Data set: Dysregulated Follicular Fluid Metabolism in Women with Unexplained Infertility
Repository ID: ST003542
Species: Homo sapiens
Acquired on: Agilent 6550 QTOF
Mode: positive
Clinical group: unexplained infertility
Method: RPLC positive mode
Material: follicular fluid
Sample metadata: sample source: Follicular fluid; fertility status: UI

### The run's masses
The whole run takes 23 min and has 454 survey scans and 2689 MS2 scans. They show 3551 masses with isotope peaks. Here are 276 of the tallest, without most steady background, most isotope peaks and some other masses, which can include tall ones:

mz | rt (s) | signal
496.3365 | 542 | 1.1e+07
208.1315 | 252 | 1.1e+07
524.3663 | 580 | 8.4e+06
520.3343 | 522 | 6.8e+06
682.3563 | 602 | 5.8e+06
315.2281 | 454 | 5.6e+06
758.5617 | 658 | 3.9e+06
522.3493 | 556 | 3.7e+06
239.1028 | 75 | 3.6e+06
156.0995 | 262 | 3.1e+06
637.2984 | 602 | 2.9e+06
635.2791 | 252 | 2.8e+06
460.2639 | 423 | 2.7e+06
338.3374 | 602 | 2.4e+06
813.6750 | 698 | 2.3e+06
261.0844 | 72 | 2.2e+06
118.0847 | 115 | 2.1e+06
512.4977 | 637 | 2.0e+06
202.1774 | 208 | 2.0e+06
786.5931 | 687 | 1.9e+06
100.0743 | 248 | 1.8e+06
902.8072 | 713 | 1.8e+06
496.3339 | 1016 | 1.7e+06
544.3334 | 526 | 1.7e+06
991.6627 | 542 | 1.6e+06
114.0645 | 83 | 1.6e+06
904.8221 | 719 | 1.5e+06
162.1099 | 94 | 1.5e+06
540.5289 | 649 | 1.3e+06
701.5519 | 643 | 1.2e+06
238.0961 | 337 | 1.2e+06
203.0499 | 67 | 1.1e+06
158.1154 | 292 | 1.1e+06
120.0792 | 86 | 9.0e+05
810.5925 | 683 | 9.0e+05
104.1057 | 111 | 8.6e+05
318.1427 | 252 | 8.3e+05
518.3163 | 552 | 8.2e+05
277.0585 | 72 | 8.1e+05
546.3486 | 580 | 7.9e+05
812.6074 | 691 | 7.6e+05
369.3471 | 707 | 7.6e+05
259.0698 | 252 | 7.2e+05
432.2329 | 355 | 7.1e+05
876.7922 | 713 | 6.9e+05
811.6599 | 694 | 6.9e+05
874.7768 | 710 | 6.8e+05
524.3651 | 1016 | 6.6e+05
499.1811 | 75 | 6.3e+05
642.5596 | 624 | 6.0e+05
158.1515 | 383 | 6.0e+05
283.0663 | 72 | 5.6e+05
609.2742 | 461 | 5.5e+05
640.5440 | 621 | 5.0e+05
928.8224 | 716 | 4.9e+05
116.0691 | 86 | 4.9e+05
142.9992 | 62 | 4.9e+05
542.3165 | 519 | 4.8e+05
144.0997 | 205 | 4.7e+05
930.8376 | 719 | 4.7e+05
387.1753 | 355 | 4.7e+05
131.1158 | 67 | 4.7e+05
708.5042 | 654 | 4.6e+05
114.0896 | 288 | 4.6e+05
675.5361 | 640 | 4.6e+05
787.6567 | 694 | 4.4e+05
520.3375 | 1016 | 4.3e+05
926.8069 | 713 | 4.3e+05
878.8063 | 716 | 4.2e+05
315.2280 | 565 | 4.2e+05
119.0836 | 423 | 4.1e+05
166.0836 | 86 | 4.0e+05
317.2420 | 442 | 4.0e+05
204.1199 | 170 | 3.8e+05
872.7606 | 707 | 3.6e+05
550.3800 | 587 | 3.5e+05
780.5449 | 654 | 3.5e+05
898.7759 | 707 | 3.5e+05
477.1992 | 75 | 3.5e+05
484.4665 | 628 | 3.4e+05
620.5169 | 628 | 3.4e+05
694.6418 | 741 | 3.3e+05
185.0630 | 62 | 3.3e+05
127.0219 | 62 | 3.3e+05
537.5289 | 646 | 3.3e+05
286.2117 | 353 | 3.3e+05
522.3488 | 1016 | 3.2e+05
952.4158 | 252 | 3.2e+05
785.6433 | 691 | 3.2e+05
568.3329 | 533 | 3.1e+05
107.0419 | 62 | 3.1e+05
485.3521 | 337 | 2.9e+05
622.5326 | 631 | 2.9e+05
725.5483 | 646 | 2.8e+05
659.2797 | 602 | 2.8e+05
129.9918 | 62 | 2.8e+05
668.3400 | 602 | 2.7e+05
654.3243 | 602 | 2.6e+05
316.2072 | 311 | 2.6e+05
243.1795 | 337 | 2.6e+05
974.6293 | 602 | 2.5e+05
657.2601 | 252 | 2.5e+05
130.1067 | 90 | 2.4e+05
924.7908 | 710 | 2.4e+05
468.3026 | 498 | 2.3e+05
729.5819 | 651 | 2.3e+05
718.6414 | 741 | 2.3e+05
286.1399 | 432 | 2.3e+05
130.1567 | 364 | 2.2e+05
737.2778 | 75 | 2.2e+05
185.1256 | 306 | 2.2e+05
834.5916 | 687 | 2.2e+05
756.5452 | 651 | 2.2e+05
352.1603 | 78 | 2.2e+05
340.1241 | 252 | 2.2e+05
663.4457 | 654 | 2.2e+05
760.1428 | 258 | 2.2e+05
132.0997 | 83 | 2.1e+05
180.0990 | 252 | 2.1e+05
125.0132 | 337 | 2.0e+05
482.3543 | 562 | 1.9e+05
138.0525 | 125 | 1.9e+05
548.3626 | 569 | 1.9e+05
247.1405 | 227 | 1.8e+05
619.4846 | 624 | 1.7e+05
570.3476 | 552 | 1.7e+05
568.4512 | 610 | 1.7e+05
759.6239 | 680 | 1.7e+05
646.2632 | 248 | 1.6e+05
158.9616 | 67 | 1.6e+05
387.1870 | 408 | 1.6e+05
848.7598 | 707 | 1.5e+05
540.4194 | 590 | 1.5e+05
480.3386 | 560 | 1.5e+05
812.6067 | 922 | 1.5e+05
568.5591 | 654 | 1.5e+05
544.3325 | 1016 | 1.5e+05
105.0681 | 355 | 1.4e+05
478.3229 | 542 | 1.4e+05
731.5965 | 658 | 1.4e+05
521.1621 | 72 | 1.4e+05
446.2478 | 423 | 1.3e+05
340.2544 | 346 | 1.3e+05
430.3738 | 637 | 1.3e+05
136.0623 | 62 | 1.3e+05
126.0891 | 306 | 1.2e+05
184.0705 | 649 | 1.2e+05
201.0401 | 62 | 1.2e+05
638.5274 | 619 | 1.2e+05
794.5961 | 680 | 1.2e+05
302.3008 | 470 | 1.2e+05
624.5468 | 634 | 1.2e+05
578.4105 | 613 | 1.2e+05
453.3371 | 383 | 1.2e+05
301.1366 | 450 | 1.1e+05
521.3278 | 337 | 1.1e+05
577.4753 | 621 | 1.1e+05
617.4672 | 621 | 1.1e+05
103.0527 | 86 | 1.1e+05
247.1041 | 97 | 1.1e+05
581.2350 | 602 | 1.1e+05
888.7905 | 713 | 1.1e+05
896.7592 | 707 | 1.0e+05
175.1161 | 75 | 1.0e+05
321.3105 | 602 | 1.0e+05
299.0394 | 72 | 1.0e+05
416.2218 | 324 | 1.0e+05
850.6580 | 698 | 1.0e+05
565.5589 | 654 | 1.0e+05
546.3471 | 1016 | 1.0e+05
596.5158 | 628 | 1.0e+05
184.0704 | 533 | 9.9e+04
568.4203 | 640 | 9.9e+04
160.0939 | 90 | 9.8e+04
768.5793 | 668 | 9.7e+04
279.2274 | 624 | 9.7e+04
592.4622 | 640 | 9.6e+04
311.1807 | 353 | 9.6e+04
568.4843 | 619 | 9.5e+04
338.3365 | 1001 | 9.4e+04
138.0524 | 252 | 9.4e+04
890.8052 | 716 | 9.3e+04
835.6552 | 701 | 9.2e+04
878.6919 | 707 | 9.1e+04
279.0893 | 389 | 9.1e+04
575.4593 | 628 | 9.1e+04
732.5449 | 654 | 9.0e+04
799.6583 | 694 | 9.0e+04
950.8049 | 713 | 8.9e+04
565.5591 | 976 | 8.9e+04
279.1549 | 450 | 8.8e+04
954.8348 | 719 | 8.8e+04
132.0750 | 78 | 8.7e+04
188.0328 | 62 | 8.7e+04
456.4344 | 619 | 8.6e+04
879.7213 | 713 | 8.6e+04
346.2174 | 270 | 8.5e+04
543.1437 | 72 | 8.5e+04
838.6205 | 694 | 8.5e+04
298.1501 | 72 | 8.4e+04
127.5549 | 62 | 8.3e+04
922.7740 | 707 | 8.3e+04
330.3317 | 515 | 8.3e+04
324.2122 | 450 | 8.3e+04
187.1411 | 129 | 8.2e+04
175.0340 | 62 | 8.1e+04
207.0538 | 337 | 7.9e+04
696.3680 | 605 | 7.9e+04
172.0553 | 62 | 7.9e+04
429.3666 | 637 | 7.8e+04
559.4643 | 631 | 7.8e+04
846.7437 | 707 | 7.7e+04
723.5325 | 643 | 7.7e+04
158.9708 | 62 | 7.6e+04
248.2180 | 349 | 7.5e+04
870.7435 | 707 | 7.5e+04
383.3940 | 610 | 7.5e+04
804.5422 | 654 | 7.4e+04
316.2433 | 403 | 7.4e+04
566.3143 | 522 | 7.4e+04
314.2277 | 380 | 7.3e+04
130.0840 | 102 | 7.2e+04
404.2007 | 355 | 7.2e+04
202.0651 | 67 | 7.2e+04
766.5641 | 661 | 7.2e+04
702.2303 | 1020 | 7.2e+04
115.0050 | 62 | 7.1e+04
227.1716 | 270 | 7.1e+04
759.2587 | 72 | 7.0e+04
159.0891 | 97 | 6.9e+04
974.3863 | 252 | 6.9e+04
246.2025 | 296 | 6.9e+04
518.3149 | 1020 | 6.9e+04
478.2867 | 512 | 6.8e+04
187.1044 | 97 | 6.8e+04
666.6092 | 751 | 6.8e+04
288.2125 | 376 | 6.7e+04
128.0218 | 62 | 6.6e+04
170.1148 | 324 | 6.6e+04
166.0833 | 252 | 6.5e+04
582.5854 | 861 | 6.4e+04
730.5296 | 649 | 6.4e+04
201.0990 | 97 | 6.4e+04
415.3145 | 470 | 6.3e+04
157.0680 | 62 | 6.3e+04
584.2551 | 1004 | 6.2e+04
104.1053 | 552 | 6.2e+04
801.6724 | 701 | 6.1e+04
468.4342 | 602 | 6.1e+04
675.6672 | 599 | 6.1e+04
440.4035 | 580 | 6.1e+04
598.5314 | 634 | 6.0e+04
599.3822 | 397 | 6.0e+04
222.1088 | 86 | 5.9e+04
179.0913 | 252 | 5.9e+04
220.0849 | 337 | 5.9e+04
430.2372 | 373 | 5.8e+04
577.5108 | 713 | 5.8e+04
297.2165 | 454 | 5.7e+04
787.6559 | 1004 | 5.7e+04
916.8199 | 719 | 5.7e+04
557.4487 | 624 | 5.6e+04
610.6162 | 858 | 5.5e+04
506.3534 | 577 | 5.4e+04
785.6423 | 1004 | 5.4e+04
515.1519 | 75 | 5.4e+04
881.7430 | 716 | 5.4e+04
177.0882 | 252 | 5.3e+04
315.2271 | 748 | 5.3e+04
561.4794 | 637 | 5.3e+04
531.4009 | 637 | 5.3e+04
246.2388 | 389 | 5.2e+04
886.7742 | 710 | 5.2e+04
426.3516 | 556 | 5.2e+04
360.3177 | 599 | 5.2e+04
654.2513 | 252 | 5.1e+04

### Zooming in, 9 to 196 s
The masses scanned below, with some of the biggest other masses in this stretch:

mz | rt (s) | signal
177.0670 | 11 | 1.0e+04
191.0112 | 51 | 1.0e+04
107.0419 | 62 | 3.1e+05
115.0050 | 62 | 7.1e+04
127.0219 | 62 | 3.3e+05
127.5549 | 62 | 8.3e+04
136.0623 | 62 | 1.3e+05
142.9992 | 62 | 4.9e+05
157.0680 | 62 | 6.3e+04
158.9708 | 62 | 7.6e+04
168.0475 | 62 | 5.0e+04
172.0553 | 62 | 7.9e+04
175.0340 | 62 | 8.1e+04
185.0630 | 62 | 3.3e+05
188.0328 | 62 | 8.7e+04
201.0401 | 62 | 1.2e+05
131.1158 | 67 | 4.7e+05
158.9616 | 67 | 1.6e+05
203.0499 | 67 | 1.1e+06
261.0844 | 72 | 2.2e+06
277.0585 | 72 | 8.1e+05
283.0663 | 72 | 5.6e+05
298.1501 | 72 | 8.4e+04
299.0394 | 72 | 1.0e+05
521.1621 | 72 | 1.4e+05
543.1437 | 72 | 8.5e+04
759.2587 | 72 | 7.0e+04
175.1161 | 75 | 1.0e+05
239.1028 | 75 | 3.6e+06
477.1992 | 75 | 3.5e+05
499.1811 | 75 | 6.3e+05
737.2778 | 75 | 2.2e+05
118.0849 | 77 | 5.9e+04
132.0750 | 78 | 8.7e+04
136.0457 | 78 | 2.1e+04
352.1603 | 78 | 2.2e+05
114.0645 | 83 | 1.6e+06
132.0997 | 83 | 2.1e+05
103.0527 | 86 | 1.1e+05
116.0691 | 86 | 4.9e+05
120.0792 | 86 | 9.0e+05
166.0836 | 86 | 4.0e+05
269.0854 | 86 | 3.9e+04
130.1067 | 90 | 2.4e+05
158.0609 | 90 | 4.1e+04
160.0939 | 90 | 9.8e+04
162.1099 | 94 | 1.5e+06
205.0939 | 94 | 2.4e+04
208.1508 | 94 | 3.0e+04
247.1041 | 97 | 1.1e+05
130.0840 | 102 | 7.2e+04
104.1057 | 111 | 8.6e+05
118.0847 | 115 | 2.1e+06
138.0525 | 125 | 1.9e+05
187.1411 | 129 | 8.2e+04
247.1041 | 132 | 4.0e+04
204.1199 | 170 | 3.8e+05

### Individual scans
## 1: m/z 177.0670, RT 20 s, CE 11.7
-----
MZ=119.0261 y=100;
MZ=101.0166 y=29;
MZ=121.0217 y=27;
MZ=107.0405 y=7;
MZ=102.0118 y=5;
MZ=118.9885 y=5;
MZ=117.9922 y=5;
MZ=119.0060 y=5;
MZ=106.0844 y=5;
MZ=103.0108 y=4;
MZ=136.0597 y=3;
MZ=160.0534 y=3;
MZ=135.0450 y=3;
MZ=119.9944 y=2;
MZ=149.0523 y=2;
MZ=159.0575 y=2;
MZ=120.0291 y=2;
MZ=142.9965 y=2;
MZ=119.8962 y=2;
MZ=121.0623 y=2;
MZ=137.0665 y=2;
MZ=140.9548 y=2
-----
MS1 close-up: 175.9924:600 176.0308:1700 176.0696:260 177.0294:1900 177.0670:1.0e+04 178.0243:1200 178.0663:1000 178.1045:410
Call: Candidate ion formulas, none certain: C6H13N2O2S+ 0.39. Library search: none.

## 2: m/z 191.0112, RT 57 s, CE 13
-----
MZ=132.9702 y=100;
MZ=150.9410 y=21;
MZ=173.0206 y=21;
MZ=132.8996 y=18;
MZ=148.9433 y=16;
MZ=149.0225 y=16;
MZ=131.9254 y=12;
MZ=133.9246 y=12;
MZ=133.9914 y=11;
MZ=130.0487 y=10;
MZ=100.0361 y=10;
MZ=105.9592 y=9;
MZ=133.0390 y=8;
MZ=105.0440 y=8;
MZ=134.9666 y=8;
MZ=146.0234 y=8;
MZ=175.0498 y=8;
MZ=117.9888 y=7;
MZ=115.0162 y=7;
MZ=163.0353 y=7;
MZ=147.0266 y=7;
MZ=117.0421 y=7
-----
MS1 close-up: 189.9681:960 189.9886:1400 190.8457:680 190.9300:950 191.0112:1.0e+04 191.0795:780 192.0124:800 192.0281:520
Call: Likely inorganic or metal-containing ion. This scan alone may not settle the call.

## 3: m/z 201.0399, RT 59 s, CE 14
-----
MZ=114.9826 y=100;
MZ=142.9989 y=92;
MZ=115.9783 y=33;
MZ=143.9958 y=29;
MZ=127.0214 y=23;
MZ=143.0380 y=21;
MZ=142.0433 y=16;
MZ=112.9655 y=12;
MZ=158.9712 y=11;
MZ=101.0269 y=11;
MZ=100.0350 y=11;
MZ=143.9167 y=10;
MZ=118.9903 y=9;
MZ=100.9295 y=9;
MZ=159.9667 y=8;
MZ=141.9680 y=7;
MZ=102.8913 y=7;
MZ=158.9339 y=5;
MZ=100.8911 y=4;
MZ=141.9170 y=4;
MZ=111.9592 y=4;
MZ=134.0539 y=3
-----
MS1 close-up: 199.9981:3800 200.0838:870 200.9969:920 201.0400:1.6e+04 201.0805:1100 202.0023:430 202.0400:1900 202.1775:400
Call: Likely metal adduct ion.

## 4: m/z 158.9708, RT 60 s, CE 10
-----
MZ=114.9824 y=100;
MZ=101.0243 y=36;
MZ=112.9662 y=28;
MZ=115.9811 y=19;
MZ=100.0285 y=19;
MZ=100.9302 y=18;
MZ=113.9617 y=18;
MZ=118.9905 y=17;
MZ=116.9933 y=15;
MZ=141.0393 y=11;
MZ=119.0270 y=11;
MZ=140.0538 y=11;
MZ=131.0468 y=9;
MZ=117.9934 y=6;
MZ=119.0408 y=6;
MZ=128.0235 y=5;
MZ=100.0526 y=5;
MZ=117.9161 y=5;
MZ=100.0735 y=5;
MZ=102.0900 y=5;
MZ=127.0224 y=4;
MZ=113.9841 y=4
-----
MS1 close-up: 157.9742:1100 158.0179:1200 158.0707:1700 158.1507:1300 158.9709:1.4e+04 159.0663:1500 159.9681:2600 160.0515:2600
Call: Neutral losses: CO2 to 114.9824, CH2O2 to 112.9662. No formula scored well. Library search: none.

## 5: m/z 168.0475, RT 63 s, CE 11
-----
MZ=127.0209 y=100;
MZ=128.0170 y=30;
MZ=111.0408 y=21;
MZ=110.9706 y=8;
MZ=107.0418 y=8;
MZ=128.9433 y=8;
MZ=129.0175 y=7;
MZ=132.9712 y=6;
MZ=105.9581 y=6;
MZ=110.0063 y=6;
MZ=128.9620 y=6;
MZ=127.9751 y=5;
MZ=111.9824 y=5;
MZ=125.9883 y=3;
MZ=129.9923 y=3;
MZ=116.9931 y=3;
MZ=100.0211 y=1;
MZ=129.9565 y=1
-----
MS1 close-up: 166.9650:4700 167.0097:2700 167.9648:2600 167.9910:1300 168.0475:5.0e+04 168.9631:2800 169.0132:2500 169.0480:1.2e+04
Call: Reads as magnesium adduct ion (MgC4H8N4O2+).

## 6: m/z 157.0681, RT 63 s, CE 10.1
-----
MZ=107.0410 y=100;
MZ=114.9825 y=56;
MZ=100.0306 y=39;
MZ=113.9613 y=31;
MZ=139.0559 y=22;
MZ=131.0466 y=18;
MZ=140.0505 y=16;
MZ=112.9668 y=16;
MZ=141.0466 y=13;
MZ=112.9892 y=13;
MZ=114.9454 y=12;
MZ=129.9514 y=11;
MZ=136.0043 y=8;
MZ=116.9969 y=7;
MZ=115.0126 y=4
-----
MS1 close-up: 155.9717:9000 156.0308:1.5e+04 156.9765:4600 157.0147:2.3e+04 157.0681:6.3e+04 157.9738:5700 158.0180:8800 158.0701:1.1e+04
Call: Tentative composition C7H10NO3+. What was isolated is the M+1 isotope of that ion.

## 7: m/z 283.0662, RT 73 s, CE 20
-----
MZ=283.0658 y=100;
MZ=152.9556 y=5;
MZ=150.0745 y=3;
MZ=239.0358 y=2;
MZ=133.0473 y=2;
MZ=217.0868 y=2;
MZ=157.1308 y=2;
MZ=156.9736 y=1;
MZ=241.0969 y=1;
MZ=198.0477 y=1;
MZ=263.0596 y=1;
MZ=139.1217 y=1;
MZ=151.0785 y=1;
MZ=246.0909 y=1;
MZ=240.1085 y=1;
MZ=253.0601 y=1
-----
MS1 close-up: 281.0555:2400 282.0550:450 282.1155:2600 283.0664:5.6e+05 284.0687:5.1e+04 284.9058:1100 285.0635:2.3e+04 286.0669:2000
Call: Neutral losses: HF to 263.0596. No formula scored well. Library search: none.

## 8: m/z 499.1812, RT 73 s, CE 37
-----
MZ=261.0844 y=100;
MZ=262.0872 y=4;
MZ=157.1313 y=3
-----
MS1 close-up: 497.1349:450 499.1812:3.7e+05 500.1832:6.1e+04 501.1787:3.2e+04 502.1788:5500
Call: Tentative composition C16H36N4NaO8S2+.

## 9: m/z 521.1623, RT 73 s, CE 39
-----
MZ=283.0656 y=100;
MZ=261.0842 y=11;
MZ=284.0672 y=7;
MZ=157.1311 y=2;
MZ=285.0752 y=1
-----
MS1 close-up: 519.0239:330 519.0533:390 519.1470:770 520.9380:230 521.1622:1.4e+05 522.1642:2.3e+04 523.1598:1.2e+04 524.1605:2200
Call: Comes out with scan 8, and the two masses fit one molecule, C16H36N4O8S2, as [M+Na]+ there and [M+2Na-H]+ here. Without that clue: No formula scored well. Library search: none.

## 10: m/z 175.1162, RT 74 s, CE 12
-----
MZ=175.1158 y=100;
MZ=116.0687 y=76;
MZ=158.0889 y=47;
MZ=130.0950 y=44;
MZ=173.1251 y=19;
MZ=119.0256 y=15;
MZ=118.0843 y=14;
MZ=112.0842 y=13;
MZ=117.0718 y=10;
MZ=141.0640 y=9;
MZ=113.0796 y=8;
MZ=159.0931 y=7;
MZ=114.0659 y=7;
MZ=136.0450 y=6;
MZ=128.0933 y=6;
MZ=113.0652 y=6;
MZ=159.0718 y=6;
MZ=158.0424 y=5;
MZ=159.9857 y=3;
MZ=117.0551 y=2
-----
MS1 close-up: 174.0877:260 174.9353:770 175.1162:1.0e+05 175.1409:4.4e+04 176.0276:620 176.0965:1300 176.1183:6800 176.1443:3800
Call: Neutral losses: NH3 to 158.0889, CH3NO to 130.0950. No formula scored well. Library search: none.

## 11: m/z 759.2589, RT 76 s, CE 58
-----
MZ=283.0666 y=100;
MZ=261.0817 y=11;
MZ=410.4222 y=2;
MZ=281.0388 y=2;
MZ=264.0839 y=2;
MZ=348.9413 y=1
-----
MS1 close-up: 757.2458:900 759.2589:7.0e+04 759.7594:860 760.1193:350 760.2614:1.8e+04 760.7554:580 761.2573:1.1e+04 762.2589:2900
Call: The ion is best explained as C22H52N2O24P+.
Peak formulas, by exact mass: 283.0666: C8H16N2O7P+

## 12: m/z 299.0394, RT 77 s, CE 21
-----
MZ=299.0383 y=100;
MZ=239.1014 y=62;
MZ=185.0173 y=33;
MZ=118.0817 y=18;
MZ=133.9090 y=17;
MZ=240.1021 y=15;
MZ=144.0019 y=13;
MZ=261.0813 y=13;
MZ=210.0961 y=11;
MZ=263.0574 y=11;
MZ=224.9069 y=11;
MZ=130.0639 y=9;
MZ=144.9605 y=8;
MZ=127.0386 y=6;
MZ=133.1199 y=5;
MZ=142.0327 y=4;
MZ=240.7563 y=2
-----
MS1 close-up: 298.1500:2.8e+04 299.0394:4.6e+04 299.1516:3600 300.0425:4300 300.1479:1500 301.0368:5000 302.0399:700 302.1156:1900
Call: Fragments with one fitting formula: 127.0386 C6H7O3+. No formula scored well. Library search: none.

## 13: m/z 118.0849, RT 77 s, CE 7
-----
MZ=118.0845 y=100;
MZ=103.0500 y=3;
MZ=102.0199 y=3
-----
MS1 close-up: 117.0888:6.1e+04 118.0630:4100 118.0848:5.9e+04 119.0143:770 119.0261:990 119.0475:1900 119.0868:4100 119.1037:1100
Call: Composition C5H12NO2+; not identified further. This scan alone may not settle the call.

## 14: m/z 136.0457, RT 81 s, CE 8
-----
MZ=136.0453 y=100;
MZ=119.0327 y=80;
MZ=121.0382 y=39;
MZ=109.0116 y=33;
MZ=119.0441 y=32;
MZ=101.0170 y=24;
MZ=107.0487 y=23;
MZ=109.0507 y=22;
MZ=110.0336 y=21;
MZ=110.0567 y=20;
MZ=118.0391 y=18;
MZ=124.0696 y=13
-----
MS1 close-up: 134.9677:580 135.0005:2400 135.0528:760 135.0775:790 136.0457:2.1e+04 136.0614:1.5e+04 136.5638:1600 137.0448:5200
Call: No formula scored well. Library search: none.

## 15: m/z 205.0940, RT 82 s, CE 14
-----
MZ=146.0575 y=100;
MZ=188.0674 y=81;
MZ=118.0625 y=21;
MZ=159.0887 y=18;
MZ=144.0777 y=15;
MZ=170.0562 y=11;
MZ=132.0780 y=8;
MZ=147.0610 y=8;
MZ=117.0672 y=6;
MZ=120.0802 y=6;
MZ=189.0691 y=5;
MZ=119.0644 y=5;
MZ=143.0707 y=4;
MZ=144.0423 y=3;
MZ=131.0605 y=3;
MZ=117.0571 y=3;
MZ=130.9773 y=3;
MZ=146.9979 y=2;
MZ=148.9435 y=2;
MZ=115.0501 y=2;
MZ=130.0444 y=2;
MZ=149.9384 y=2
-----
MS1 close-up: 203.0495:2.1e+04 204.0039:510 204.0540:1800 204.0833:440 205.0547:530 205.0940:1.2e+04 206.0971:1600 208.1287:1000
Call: Neutral losses: NH3 to 188.0674, H2O + NH3 to 170.0562, CH2O2 to 159.0887. Fragments with one fitting formula: 120.0802 C8H10N+. No formula scored well. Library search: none.

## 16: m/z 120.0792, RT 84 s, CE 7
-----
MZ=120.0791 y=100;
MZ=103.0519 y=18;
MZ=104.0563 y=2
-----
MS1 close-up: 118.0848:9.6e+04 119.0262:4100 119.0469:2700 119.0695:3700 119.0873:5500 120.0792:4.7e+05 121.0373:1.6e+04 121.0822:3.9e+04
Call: Composition C8H10N+; not identified further. This scan alone may not settle the call.

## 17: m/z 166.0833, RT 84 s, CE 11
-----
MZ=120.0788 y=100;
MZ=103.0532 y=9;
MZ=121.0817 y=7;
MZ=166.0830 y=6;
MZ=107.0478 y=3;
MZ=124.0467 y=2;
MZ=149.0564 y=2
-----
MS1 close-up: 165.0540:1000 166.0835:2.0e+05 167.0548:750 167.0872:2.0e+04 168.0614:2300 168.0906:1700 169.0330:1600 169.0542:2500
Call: Neutral losses: CH2O2 to 120.0788. Fragments with one fitting formula: 103.0532 C8H7+. No formula scored well. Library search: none.

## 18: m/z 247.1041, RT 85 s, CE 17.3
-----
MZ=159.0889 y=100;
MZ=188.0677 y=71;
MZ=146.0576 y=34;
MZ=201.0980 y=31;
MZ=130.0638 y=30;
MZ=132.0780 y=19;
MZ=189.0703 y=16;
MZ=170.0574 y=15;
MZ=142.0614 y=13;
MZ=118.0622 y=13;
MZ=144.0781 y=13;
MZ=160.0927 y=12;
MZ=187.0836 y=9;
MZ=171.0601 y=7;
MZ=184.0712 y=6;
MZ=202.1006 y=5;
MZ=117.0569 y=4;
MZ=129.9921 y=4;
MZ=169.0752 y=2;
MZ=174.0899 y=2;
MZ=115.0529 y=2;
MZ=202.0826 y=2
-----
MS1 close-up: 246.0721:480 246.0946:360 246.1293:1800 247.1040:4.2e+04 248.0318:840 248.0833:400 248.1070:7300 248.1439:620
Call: Neutral losses: CH2O2 to 201.0980, C5H7NO3 to 118.0622. No formula scored well. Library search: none.

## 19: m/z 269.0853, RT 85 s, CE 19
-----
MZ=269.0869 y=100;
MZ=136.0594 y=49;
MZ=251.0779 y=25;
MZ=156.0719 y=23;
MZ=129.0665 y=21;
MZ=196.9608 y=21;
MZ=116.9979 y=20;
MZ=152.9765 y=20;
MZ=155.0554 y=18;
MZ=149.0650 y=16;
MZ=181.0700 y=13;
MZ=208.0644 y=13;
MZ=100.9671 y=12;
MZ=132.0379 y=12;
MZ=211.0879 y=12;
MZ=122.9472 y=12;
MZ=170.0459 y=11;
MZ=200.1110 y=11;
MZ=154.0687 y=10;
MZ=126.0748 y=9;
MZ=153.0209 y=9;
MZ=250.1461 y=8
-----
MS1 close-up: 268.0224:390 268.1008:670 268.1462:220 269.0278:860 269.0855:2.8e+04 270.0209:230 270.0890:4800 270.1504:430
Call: Ion C10H13N4O5+, likely [M+H]+ of C10H12N4O5; structure open.

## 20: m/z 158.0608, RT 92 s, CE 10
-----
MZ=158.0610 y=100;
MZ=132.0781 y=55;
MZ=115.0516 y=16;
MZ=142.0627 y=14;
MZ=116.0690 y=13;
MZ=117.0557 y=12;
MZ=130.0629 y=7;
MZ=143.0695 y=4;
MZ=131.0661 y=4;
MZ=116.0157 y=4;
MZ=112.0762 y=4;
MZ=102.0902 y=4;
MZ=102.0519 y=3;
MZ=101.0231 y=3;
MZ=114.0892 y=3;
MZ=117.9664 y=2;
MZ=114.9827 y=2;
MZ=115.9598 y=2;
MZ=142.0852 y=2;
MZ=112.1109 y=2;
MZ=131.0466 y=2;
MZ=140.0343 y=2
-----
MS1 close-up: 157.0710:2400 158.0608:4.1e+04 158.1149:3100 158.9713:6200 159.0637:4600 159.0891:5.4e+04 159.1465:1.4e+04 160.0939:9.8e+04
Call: No formula scored well. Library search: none.

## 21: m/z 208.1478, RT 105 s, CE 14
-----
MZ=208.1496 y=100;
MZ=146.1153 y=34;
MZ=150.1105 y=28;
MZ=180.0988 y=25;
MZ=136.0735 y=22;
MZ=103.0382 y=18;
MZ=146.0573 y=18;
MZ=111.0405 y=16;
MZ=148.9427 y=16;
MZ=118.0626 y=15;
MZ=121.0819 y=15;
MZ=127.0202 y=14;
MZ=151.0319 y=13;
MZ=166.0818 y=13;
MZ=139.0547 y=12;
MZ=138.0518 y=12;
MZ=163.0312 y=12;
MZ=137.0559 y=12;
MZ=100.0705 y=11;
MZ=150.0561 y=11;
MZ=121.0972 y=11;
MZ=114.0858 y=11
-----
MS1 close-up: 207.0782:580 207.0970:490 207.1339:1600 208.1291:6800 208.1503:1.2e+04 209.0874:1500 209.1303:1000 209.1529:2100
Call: No formula scored well. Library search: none.

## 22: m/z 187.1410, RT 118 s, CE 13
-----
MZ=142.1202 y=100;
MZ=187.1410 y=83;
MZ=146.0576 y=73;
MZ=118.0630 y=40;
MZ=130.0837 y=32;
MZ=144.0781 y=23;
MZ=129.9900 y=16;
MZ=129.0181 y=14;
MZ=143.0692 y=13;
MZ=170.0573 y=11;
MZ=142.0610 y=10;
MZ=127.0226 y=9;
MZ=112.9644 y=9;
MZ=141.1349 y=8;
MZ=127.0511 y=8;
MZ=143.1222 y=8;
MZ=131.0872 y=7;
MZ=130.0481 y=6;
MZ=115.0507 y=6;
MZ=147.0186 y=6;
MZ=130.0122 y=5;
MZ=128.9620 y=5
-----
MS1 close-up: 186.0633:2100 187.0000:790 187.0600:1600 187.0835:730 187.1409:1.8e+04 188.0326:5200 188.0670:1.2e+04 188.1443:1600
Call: Neutral losses: CH3NO to 142.1202. No formula scored well. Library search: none.

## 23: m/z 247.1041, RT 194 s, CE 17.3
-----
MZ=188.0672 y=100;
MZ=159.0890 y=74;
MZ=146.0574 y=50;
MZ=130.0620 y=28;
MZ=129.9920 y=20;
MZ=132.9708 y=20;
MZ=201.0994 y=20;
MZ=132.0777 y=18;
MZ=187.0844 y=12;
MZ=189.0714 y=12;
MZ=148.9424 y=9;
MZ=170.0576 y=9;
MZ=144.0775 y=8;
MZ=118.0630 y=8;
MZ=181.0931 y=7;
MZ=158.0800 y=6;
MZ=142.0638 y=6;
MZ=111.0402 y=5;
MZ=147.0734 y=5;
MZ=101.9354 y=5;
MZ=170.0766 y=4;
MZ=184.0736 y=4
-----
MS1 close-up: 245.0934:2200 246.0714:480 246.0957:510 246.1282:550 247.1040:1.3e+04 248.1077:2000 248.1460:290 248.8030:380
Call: Neutral losses: CH2O2 to 201.0994. Fragments with one fitting formula: 158.0800 C7H12NO3+. No formula scored well. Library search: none.

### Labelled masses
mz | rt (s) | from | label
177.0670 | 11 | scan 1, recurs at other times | unlabelled (perhaps background, or a peak's tail)
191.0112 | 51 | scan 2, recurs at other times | probably an inorganic or metal-containing ion (perhaps background, or a peak's tail)
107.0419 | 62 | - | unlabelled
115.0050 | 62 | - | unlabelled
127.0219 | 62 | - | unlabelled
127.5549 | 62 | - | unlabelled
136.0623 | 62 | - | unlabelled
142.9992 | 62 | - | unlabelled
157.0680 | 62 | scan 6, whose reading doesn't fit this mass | unlabelled
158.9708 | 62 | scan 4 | unlabelled
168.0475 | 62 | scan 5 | probably a magnesium adduct ion
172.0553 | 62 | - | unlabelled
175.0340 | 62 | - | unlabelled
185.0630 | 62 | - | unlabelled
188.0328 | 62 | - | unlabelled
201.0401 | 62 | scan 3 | probably a metal adduct ion
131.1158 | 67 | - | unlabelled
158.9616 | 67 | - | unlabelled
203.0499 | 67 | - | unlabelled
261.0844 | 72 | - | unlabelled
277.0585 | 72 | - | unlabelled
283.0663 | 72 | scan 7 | unlabelled
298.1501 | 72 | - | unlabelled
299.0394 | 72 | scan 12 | unlabelled
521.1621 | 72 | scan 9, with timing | probably [M+2Na-H]+ of the molecule that gives 499.1811 (tentatively C16H36N4O8S2)
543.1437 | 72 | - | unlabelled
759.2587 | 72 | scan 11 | C22H52N2O24P+
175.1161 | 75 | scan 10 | unlabelled
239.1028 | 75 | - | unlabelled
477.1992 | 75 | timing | probably [M+H]+ of the molecule that gives 499.1811 (tentatively C16H36N4O8S2)
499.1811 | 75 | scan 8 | tentatively C16H36N4NaO8S2+, which with 477.1992 and 521.1621 fits [M+Na]+ of C16H36N4O8S2
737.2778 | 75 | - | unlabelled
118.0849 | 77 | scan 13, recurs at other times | probably C5H12NO2+ (perhaps background, or a peak's tail)
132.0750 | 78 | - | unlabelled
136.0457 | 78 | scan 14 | unlabelled
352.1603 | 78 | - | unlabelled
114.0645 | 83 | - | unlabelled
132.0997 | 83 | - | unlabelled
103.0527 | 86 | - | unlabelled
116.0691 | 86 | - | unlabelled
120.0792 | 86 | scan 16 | probably C8H10N+
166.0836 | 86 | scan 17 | unlabelled
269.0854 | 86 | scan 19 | probably C10H12N4O5 [M+H]+
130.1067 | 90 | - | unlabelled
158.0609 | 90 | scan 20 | unlabelled
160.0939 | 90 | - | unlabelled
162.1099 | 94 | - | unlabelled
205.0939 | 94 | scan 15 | unlabelled
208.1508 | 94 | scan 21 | unlabelled
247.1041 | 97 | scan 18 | unlabelled
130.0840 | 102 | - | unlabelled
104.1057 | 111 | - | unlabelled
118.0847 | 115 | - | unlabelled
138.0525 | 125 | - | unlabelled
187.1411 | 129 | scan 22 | unlabelled
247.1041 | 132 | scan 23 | unlabelled
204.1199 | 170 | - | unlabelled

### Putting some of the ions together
- At 75 s, 3 masses probably come from one molecule, C16H36N4O8S2: 499.1811 [M+Na]+, 477.1992 [M+H]+ and 521.1621 [M+2Na-H]+.